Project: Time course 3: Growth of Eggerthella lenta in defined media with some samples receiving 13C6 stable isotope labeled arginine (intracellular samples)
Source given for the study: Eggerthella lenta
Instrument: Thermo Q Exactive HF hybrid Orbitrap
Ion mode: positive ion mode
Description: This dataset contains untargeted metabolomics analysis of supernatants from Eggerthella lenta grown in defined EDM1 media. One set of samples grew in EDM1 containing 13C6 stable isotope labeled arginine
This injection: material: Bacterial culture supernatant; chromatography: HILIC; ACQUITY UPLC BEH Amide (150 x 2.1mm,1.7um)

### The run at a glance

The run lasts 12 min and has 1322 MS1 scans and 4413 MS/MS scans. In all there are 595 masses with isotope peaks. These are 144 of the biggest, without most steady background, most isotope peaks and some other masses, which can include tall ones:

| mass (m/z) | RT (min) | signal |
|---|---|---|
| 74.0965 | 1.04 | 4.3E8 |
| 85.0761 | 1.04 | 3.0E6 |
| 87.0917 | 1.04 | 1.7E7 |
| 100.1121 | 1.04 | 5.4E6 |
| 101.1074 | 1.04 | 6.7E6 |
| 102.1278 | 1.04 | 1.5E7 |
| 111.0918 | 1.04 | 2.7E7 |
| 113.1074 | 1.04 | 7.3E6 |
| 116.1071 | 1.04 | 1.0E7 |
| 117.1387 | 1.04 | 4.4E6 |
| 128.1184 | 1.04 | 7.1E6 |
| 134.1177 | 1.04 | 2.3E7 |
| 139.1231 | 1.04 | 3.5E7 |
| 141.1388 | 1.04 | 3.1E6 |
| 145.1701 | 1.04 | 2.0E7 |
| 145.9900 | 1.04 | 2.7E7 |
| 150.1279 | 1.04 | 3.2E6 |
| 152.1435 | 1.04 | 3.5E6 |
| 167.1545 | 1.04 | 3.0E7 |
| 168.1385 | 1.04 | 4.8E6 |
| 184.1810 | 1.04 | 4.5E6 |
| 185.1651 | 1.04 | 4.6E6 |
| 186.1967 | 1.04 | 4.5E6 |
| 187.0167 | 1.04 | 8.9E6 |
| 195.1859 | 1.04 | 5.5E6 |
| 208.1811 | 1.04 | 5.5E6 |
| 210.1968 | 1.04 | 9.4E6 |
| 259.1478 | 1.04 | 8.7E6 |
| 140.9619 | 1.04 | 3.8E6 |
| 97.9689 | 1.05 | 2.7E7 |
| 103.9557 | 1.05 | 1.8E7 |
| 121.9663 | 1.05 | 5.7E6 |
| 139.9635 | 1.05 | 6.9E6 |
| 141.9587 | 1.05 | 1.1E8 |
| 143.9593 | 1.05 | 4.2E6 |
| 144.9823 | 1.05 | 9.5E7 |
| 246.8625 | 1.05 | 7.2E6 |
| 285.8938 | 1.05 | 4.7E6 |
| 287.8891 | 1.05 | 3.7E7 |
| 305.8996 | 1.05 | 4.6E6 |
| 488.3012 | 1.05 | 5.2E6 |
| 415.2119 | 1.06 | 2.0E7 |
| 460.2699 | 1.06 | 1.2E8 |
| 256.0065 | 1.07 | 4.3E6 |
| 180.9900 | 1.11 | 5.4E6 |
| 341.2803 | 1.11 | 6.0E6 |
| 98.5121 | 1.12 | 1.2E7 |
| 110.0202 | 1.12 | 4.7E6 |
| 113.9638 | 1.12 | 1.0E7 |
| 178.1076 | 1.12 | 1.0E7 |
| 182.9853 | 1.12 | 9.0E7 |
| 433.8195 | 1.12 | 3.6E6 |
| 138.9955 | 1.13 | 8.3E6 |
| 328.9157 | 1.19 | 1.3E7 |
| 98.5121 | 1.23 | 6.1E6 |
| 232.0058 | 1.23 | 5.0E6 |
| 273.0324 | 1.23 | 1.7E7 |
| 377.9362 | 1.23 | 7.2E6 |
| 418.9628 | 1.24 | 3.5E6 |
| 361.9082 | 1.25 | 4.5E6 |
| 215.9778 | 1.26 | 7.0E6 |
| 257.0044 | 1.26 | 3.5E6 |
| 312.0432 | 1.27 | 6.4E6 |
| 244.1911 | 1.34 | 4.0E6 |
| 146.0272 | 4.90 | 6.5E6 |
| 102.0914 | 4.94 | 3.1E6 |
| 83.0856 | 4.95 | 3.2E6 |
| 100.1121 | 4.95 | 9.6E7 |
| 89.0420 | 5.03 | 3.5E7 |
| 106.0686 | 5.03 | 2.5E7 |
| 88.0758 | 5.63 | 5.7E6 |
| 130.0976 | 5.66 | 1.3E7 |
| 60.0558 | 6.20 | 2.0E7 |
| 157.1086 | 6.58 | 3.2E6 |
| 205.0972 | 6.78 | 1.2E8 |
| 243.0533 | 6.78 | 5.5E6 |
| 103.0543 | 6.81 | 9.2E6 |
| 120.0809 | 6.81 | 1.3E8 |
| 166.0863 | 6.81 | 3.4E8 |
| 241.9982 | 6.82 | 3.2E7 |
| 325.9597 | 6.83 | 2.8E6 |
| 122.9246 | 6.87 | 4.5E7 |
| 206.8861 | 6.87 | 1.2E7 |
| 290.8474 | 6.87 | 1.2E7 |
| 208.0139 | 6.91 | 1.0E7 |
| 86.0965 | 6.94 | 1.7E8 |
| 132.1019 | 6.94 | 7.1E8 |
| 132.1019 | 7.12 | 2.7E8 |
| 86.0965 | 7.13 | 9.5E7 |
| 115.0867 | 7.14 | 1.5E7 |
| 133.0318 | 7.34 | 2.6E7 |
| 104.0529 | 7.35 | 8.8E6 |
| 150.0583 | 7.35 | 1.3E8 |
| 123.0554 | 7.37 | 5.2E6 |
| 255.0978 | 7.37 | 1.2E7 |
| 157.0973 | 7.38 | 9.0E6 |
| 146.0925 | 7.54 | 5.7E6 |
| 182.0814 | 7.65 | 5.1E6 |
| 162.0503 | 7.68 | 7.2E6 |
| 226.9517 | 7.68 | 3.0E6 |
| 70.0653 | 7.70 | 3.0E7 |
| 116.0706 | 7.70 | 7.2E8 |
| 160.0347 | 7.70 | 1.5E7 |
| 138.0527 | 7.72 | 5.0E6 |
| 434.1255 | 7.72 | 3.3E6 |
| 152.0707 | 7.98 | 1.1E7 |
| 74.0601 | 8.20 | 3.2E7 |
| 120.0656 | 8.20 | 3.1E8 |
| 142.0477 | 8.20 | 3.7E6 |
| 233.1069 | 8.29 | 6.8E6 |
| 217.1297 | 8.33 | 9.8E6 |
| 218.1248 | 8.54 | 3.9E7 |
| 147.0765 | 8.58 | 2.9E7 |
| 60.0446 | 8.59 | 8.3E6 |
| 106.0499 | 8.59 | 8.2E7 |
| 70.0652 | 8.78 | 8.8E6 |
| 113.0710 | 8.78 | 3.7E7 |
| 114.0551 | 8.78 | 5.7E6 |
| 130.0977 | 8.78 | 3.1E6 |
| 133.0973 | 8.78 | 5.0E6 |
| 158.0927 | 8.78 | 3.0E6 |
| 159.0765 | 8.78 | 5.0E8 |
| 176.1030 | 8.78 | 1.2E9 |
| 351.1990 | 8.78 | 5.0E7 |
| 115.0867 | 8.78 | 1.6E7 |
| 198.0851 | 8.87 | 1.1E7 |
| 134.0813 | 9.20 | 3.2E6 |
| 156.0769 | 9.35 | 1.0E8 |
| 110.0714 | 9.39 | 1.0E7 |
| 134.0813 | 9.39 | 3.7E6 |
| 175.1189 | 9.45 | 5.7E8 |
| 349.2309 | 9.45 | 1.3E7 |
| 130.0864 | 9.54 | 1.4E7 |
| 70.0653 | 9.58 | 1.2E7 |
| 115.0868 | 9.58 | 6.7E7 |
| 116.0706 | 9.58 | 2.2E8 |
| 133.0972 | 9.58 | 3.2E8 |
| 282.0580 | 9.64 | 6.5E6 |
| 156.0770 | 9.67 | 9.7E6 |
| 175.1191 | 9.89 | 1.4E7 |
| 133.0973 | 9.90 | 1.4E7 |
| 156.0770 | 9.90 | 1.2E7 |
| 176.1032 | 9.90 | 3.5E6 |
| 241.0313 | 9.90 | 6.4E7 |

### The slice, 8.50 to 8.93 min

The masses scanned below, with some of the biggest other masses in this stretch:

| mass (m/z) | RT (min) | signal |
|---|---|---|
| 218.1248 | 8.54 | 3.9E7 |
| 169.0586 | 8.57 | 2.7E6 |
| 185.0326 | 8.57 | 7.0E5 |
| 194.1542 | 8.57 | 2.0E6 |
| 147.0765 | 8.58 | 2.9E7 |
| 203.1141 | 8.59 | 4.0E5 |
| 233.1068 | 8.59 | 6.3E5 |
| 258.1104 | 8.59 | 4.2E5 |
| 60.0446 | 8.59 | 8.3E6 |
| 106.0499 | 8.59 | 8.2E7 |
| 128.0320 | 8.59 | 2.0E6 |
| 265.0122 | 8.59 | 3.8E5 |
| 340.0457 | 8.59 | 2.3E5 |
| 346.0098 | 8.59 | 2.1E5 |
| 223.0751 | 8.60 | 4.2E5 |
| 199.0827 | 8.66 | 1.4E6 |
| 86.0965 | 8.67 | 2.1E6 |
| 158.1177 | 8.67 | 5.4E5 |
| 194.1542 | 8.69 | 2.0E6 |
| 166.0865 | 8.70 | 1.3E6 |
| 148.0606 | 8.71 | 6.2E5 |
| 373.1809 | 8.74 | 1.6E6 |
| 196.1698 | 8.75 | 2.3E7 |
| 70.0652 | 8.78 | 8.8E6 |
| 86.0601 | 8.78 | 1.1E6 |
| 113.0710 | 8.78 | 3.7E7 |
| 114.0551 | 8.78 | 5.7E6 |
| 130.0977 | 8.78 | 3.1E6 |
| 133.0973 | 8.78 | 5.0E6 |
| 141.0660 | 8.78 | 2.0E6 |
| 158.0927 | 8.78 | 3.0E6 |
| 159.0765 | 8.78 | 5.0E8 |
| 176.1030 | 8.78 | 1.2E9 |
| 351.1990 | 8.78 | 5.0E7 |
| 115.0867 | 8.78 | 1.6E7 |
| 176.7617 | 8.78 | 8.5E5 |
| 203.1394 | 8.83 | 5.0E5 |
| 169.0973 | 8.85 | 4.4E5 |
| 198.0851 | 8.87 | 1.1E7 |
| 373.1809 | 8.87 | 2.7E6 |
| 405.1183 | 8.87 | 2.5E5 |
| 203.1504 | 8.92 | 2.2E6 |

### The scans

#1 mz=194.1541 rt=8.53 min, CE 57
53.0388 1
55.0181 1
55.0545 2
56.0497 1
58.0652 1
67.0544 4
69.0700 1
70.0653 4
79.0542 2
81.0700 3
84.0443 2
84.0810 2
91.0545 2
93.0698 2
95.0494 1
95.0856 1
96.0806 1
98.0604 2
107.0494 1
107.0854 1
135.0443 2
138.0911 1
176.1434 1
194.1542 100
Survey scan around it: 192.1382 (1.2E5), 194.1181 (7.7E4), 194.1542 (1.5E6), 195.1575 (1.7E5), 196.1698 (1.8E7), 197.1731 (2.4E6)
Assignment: Likely formula C12H19NO ([M+H]+, ion C12H20NO+).
Peaks:
- 53.0388 C4H5+
- 55.0181 C3H3O+
- 55.0545 C4H7+
- 56.0497 C3H6N+
- 58.0652 C3H8N+
- 67.0544 C5H7+
- 69.0700 C5H9+
- 70.0653 C4H8N+
- 79.0542 C6H7+
- 81.0700 C6H9+
- 84.0443 C4H6NO+
- 84.0810 C5H10N+
- 91.0545 C7H7+
- 93.0698 C7H9+
- 95.0494 C6H7O+ loss of C6H13N
- 95.0856 C7H11+ loss of C5H9NO
- 96.0806 C6H10N+ loss of C6H10O
- 98.0604 C5H8NO+ loss of C7H12
- 107.0494 C7H7O+ loss of C5H13N
- 107.0854 C8H11+ loss of C4H9NO
- 138.0911 C8H12NO+ loss of C4H8
- 176.1434 C12H18N+ loss of H2O
- 194.1542 precursor
Chance of each structure for C12H19NO [M+H]+:
- 1-azatricyclo[7.3.1.05,13]tridecan-2-one, O=C1CCC2CCCC3CCCN1C32 (0.15)
- 4-methyl-9-azatricyclo[7.3.0.03,5]dodecan-8-one, CC1C2CCC(=O)N3CCCC3CC12 (0.06)
- C=CCC1CCCC(=O)N2CCCC12 (0.05)
- not listed (0.74)

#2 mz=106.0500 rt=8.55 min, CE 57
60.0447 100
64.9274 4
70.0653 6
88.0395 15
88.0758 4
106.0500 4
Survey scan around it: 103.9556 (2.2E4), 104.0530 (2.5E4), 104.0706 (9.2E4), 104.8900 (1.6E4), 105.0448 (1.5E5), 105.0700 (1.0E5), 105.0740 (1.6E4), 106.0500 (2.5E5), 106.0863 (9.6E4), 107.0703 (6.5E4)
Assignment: The ion is C3H8NO3+. Class: Carboxylic acids and derivatives.
Peaks:
- 60.0447 C2H6NO+ loss of CH2O2
- 88.0395 C3H6NO2+ loss of H2O
- 106.0500 precursor

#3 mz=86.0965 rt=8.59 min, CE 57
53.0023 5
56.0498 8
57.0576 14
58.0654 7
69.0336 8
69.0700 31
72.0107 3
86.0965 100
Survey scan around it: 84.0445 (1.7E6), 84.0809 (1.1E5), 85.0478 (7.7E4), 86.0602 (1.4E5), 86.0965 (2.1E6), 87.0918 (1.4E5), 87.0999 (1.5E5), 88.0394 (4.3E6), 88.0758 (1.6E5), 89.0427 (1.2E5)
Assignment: The ion is C5H12N+.
Peaks:
- 56.0498 C3H6N+ loss of C2H6
- 58.0654 C3H8N+ loss of C2H4
- 69.0700 C5H9+ loss of NH3
- 86.0965 precursor

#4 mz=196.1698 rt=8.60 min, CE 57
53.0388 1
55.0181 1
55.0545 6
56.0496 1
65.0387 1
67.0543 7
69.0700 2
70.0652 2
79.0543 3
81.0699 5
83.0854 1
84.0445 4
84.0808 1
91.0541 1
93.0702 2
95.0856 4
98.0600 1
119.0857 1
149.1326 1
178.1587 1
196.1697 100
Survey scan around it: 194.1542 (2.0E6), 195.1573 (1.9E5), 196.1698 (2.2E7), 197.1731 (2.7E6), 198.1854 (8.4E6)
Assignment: The ion is C12H22NO+.
Peaks:
- 53.0388 C4H5+
- 55.0181 C3H3O+
- 55.0545 C4H7+
- 56.0496 C3H6N+
- 65.0387 C5H5+
- 67.0543 C5H7+
- 69.0700 C5H9+
- 70.0652 C4H8N+
- 79.0543 C6H7+
- 81.0699 C6H9+
- 83.0854 C6H11+
- 84.0445 C4H6NO+
- 84.0808 C5H10N+
- 91.0541 C7H7+
- 93.0702 C7H9+
- 95.0856 C7H11+
- 98.0600 C5H8NO+ loss of C7H14
- 119.0857 C9H11+
- 149.1326 C11H17+ loss of CH5NO
- 178.1587 C12H20N+ loss of H2O
- 196.1697 precursor

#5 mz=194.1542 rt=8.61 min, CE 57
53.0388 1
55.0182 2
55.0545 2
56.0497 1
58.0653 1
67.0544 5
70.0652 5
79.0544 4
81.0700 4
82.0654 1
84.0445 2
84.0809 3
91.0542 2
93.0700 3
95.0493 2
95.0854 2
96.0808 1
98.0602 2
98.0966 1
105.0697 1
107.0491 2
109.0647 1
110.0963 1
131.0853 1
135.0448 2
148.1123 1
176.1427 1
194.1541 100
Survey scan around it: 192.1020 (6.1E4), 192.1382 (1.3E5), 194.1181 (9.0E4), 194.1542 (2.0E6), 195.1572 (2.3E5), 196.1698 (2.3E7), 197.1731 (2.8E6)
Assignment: Likely formula C12H19NO ([M+H]+, ion C12H20NO+).
Peaks:
- 53.0388 C4H5+
- 55.0182 C3H3O+
- 55.0545 C4H7+
- 56.0497 C3H6N+
- 58.0653 C3H8N+
- 67.0544 C5H7+
- 70.0652 C4H8N+
- 79.0544 C6H7+
- 81.0700 C6H9+
- 82.0654 C5H8N+
- 84.0445 C4H6NO+
- 84.0809 C5H10N+
- 91.0542 C7H7+
- 93.0700 C7H9+
- 95.0493 C6H7O+ loss of C6H13N
- 95.0854 C7H11+ loss of C5H9NO
- 96.0808 C6H10N+ loss of C6H10O
- 98.0602 C5H8NO+ loss of C7H12
- 98.0966 C6H12N+ loss of C6H8O
- 105.0697 C8H9+ loss of C4H11NO
- 107.0491 C7H7O+ loss of C5H13N
- 109.0647 C7H9O+ loss of C5H11N
- 110.0963 C7H12N+ loss of C5H8O
- 131.0853 C10H11+
- 148.1123 C10H14N+ loss of C2H6O
- 176.1427 C12H18N+ loss of H2O
- 194.1541 precursor
Chance of each structure for C12H19NO [M+H]+:
- 1-azatricyclo[7.3.1.05,13]tridecan-2-one, O=C1CCC2CCCC3CCCN1C32 (0.15)
- 4-methyl-9-azatricyclo[7.3.0.03,5]dodecan-8-one, CC1C2CCC(=O)N3CCCC3CC12 (0.06)
- C=CCC1CCCC(=O)N2CCCC12 (0.05)
- not listed (0.74)

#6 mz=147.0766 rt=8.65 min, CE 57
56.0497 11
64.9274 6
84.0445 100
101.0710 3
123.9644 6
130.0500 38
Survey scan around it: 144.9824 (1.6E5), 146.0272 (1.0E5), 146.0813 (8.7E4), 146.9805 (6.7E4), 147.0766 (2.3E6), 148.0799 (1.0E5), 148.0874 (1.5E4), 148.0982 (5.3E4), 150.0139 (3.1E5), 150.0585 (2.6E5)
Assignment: [M+H]+ of C5H10N2O3: Glutamine, NC(=O)CCC(N)C(=O)O. Class: Carboxylic acids and derivatives.
Peaks:
- 56.0497 C3H6N+ loss of C2H5NO3
- 84.0445 C4H6NO+ loss of CH5NO2
- 130.0500 C5H8NO3+ loss of NH3
Chance of each structure for C5H10N2O3 [M+H]+:
- Glutamine, NC(=O)CCC(N)C(=O)O (0.91)
- not listed (0.09)

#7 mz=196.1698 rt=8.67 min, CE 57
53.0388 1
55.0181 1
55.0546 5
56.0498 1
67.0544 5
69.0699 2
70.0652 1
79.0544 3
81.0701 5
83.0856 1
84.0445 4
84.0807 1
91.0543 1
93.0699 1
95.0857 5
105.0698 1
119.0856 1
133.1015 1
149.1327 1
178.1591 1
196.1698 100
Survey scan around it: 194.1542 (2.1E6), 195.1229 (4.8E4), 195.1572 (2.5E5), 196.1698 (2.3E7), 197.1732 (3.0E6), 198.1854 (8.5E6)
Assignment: The ion is C12H22NO+.
Peaks:
- 53.0388 C4H5+
- 55.0181 C3H3O+
- 55.0546 C4H7+
- 56.0498 C3H6N+
- 67.0544 C5H7+
- 69.0699 C5H9+
- 70.0652 C4H8N+
- 79.0544 C6H7+
- 81.0701 C6H9+
- 83.0856 C6H11+
- 84.0445 C4H6NO+
- 84.0807 C5H10N+
- 91.0543 C7H7+
- 93.0699 C7H9+
- 95.0857 C7H11+
- 105.0698 C8H9+
- 119.0856 C9H11+
- 133.1015 C10H13+
- 149.1327 C11H17+ loss of CH5NO
- 178.1591 C12H20N+ loss of H2O
- 196.1698 precursor

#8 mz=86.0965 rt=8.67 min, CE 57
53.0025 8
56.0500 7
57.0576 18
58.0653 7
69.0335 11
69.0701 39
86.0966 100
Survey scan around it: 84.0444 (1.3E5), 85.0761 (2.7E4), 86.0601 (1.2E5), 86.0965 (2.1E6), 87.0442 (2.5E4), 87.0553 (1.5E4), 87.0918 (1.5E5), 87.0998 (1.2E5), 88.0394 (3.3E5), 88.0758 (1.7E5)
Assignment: The ion is C5H12N+.
Peaks:
- 56.0500 C3H6N+ loss of C2H6
- 58.0653 C3H8N+ loss of C2H4
- 69.0701 C5H9+ loss of NH3
- 86.0966 precursor

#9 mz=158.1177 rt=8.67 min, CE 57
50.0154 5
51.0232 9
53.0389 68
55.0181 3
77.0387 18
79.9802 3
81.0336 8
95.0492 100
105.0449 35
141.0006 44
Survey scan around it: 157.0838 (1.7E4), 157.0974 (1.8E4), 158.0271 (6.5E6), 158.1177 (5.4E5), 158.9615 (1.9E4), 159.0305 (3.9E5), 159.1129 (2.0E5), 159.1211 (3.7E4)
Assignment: The ion is C8H16NO2+.
Peaks:
- 51.0232 C4H3+
- 53.0389 C4H5+
- 77.0387 C6H5+
- 81.0336 C5H5O+
- 95.0492 C6H7O+

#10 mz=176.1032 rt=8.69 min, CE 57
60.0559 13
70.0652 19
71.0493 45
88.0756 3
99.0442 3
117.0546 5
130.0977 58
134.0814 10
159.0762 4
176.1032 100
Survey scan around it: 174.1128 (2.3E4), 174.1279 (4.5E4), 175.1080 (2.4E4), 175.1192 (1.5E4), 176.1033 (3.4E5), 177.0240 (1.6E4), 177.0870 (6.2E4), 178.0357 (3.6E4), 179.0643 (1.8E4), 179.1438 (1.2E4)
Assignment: The ion is C6H14N3O3+.
Peaks:
- 70.0652 C4H8N+
- 71.0493 C4H7O+
- 88.0756 C4H10NO+ loss of C2H4N2O2
- 99.0442 C5H7O2+ loss of CH7N3O
- 117.0546 C5H9O3+ loss of CH5N3
- 130.0977 C5H12N3O+ loss of CH2O2
- 134.0814 C5H12NO3+ loss of CH2N2
- 159.0762 C6H11N2O3+ loss of NH3
- 176.1032 precursor

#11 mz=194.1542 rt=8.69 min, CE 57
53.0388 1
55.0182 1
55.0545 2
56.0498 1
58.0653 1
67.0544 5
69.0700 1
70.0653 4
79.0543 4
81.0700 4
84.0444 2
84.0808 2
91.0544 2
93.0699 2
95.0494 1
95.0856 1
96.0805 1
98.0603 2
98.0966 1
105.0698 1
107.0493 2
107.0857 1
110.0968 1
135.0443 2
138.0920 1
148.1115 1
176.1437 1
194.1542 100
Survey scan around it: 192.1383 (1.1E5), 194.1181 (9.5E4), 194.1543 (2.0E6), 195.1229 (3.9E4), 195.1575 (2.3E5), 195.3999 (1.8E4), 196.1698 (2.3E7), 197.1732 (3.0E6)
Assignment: Likely formula C12H19NO ([M+H]+, ion C12H20NO+).
Peaks:
- 53.0388 C4H5+
- 55.0182 C3H3O+
- 55.0545 C4H7+
- 56.0498 C3H6N+
- 58.0653 C3H8N+
- 67.0544 C5H7+
- 69.0700 C5H9+
- 70.0653 C4H8N+
- 79.0543 C6H7+
- 81.0700 C6H9+
- 84.0444 C4H6NO+
- 84.0808 C5H10N+
- 91.0544 C7H7+
- 93.0699 C7H9+
- 95.0494 C6H7O+ loss of C6H13N
- 95.0856 C7H11+ loss of C5H9NO
- 96.0805 C6H10N+ loss of C6H10O
- 98.0603 C5H8NO+ loss of C7H12
- 98.0966 C6H12N+ loss of C6H8O
- 105.0698 C8H9+ loss of C4H11NO
- 107.0493 C7H7O+ loss of C5H13N
- 107.0857 C8H11+ loss of C4H9NO
- 110.0968 C7H12N+ loss of C5H8O
- 138.0920 C8H12NO+ loss of C4H8
- 148.1115 C10H14N+ loss of C2H6O
- 176.1437 C12H18N+ loss of H2O
- 194.1542 precursor
Chance of each structure for C12H19NO [M+H]+:
- 1-azatricyclo[7.3.1.05,13]tridecan-2-one, O=C1CCC2CCCC3CCCN1C32 (0.15)
- 4-methyl-9-azatricyclo[7.3.0.03,5]dodecan-8-one, CC1C2CCC(=O)N3CCCC3CC12 (0.06)
- C=CCC1CCCC(=O)N2CCCC12 (0.05)
- not listed (0.74)

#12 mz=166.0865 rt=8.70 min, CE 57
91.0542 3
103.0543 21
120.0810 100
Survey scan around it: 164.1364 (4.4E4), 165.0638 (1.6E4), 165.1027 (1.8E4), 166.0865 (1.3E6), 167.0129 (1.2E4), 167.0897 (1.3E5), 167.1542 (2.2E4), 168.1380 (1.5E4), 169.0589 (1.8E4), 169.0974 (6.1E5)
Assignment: Putatively Phenylalanine (C9H11NO2, [M+H]+): NC(Cc1ccccc1)C(=O)O.
Peaks:
- 91.0542 C7H7+ loss of C2H5NO2
- 103.0543 C8H7+ loss of CH5NO2
- 120.0810 C8H10N+ loss of CH2O2

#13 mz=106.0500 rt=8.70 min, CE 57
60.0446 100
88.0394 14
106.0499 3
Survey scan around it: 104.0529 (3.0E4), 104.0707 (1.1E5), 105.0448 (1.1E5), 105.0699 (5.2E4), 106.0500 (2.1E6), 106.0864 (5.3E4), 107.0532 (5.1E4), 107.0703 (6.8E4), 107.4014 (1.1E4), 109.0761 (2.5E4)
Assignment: The ion is C3H8NO3+. Class: Carboxylic acids and derivatives.
Peaks:
- 60.0446 C2H6NO+ loss of CH2O2
- 88.0394 C3H6NO2+ loss of H2O
- 106.0499 precursor

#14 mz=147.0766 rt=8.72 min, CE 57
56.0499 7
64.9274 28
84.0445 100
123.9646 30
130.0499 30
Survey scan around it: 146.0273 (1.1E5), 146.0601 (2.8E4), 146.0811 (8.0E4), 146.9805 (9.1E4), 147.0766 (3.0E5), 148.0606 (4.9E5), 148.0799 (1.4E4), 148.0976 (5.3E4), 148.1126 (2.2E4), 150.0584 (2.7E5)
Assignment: [M+H]+ of C5H10N2O3: Glutamine, NC(=O)CCC(N)C(=O)O. Class: Carboxylic acids and derivatives.
Peaks:
- 56.0499 C3H6N+ loss of C2H5NO3
- 84.0445 C4H6NO+ loss of CH5NO2
- 130.0499 C5H8NO3+ loss of NH3
Chance of each structure for C5H10N2O3 [M+H]+:
- Glutamine, NC(=O)CCC(N)C(=O)O (0.90)
- not listed (0.10)

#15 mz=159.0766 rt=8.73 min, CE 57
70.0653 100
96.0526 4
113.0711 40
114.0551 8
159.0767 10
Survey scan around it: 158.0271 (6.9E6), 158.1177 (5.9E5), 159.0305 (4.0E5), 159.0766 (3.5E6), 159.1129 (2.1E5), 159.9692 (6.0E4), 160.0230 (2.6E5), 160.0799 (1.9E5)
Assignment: Comes out with scan 10, and together they fit one molecule, C6H13N3O3, as [M+H]+ there and [M+H-NH3]+ here. The ion is then C6H11N2O3+.
Peaks:
- 70.0653 C4H8N+ loss of C2H3NO3
- 113.0711 C5H9N2O+ loss of CH2O2
- 114.0551 C5H8NO2+ loss of CH3NO
- 159.0767 precursor

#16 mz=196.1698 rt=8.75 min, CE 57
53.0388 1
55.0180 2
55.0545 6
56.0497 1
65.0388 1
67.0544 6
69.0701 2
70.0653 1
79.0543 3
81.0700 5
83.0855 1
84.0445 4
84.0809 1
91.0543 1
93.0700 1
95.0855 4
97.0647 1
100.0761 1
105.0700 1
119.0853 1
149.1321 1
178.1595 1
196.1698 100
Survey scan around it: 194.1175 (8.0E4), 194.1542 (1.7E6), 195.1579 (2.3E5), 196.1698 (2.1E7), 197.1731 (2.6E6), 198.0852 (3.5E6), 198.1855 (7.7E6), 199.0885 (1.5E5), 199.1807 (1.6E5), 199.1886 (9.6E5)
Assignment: Likely formula C12H21NO ([M+H]+, ion C12H22NO+).
Peaks:
- 53.0388 C4H5+
- 55.0180 C3H3O+
- 55.0545 C4H7+
- 56.0497 C3H6N+
- 65.0388 C5H5+
- 67.0544 C5H7+
- 69.0701 C5H9+
- 70.0653 C4H8N+
- 79.0543 C6H7+
- 81.0700 C6H9+
- 83.0855 C6H11+
- 84.0445 C4H6NO+
- 84.0809 C5H10N+
- 91.0543 C7H7+
- 93.0700 C7H9+
- 95.0855 C7H11+
- 97.0647 C6H9O+ loss of C6H13N
- 100.0761 C5H10NO+ loss of C7H12
- 105.0700 C8H9+
- 119.0853 C9H11+
- 149.1321 C11H17+ loss of CH5NO
- 178.1595 C12H20N+ loss of H2O
- 196.1698 precursor
Chance of each structure for C12H21NO [M+H]+:
- 5-[(E)-oct-1-enyl]pyrrolidin-2-one, CCCCCCC=CC1CCC(=O)N1 (0.16)
- not listed (0.84)

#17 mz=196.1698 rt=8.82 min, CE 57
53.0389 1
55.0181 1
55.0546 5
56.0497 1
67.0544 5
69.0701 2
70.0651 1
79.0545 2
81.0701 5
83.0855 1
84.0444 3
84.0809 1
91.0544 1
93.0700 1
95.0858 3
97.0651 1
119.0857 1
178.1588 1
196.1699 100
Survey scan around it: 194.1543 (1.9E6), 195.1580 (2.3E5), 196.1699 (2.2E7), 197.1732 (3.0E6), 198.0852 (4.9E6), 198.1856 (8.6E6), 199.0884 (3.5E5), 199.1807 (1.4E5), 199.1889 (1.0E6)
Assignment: Likely formula C12H21NO ([M+H]+, ion C12H22NO+).
Peaks:
- 53.0389 C4H5+
- 55.0181 C3H3O+
- 55.0546 C4H7+
- 56.0497 C3H6N+
- 67.0544 C5H7+
- 69.0701 C5H9+
- 70.0651 C4H8N+
- 79.0545 C6H7+
- 81.0701 C6H9+
- 83.0855 C6H11+
- 84.0444 C4H6NO+
- 84.0809 C5H10N+
- 91.0544 C7H7+
- 93.0700 C7H9+
- 95.0858 C7H11+
- 97.0651 C6H9O+ loss of C6H13N
- 119.0857 C9H11+
- 178.1588 C12H20N+ loss of H2O
- 196.1699 precursor
Chance of each structure for C12H21NO [M+H]+:
- 5-[(E)-oct-1-enyl]pyrrolidin-2-one, CCCCCCC=CC1CCC(=O)N1 (0.17)
- not listed (0.83)

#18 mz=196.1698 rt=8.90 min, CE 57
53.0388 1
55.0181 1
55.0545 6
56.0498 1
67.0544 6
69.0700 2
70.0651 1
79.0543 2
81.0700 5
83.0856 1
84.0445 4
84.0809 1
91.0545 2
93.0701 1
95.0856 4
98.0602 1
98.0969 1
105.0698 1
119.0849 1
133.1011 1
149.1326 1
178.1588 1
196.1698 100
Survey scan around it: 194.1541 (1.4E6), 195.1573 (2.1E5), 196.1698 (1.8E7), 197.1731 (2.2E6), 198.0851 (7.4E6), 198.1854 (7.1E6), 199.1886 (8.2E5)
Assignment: Likely formula C12H21NO ([M+H]+, ion C12H22NO+).
Peaks:
- 53.0388 C4H5+
- 55.0181 C3H3O+
- 55.0545 C4H7+
- 56.0498 C3H6N+
- 67.0544 C5H7+
- 69.0700 C5H9+
- 70.0651 C4H8N+
- 79.0543 C6H7+
- 81.0700 C6H9+
- 83.0856 C6H11+
- 84.0445 C4H6NO+
- 84.0809 C5H10N+
- 91.0545 C7H7+
- 93.0701 C7H9+
- 95.0856 C7H11+
- 98.0602 C5H8NO+ loss of C7H14
- 98.0969 C6H12N+ loss of C6H10O
- 105.0698 C8H9+
- 119.0849 C9H11+
- 133.1011 C10H13+
- 149.1326 C11H17+ loss of CH5NO
- 178.1588 C12H20N+ loss of H2O
- 196.1698 precursor
Chance of each structure for C12H21NO [M+H]+:
- 5-[(E)-oct-1-enyl]pyrrolidin-2-one, CCCCCCC=CC1CCC(=O)N1 (0.16)
- not listed (0.84)

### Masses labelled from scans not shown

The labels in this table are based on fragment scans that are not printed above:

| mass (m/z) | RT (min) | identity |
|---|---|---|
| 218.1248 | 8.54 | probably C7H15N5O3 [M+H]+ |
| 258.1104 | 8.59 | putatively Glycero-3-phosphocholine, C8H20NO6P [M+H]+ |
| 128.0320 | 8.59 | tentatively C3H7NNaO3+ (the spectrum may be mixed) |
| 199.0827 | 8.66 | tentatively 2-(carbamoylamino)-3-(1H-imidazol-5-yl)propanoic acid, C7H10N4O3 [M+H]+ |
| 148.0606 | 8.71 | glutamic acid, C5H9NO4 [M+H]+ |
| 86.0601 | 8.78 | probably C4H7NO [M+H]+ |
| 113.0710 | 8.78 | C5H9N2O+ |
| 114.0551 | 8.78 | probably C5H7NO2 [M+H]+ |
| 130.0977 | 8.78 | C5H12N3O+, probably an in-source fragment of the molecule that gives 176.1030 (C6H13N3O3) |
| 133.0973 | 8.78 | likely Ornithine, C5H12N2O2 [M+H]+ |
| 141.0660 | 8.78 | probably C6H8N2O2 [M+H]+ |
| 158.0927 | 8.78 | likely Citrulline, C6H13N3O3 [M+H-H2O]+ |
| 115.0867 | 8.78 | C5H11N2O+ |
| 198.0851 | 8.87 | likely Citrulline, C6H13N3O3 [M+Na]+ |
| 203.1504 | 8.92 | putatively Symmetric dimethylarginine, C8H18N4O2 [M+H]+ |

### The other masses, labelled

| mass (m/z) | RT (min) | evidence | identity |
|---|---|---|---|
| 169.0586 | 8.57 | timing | probably [M+Na]+ of the molecule that gives 147.0765 (Glutamine) |
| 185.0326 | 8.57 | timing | probably [M+K]+ of the molecule that gives 147.0765 (Glutamine) |
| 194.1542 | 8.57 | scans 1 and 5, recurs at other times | probably C12H19NO [M+H]+ (perhaps background, or a peak's tail) |
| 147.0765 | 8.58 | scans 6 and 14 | Glutamine, C5H10N2O3 [M+H]+ |
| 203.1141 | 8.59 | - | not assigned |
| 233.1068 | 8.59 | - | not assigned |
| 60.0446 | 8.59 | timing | probably an in-source fragment of the molecule that gives 106.0499 (C3H8NO3+) |
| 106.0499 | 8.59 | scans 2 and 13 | C3H8NO3+ |
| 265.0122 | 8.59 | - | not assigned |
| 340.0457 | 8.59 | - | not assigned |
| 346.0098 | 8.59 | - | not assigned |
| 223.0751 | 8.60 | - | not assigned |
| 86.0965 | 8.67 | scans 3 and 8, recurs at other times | C5H12N+ (perhaps background, or a peak's tail) |
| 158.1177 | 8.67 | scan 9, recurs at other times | C8H16NO2+ (perhaps background, or a peak's tail) |
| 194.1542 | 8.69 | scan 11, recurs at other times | probably C12H19NO [M+H]+ (perhaps background, or a peak's tail) |
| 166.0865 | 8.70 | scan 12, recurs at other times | putatively Phenylalanine, C9H11NO2 [M+H]+ (perhaps background, or a peak's tail) |
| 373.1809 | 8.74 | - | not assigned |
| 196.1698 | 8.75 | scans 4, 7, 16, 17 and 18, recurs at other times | probably C12H21NO [M+H]+ (perhaps background, or a peak's tail) |
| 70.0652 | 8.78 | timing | probably an in-source fragment of the molecule that gives 176.1030 (C6H13N3O3) |
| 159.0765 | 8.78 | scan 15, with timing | probably [M+H-NH3]+ of the molecule that gives 176.1030 (C6H13N3O3) |
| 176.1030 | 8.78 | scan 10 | C6H14N3O3+, which with 159.0765, 70.0652 and 130.0977 fits [M+H]+ of C6H13N3O3 |
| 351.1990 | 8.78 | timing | probably [2M+H]+ of the molecule that gives 158.0927 (likely Citrulline) |
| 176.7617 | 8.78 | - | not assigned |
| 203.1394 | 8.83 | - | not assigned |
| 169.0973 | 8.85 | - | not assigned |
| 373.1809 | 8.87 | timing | probably [2M+Na]+ of the molecule that gives 198.0851 (likely Citrulline) |
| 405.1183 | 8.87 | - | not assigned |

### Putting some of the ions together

- At 8.58 min, 3 masses probably come from one molecule, Glutamine (C5H10N2O3): 147.0765 [M+H]+, 169.0586 [M+Na]+ and 185.0326 [M+K]+.
- At 8.78 min, 2 masses probably come from one molecule, likely Citrulline (C6H13N3O3): 158.0927 [M+H-H2O]+ and 351.1990 [2M+H]+.
- At 8.78 min, 4 masses probably come from one molecule, C6H13N3O3: 176.1030 [M+H]+, 159.0765 [M+H-NH3]+, 70.0652 fragment and 130.0977 fragment.
- At 8.87 min, 2 masses probably come from one molecule, likely Citrulline (C6H13N3O3): 198.0851 [M+Na]+ and 373.1809 [2M+Na]+.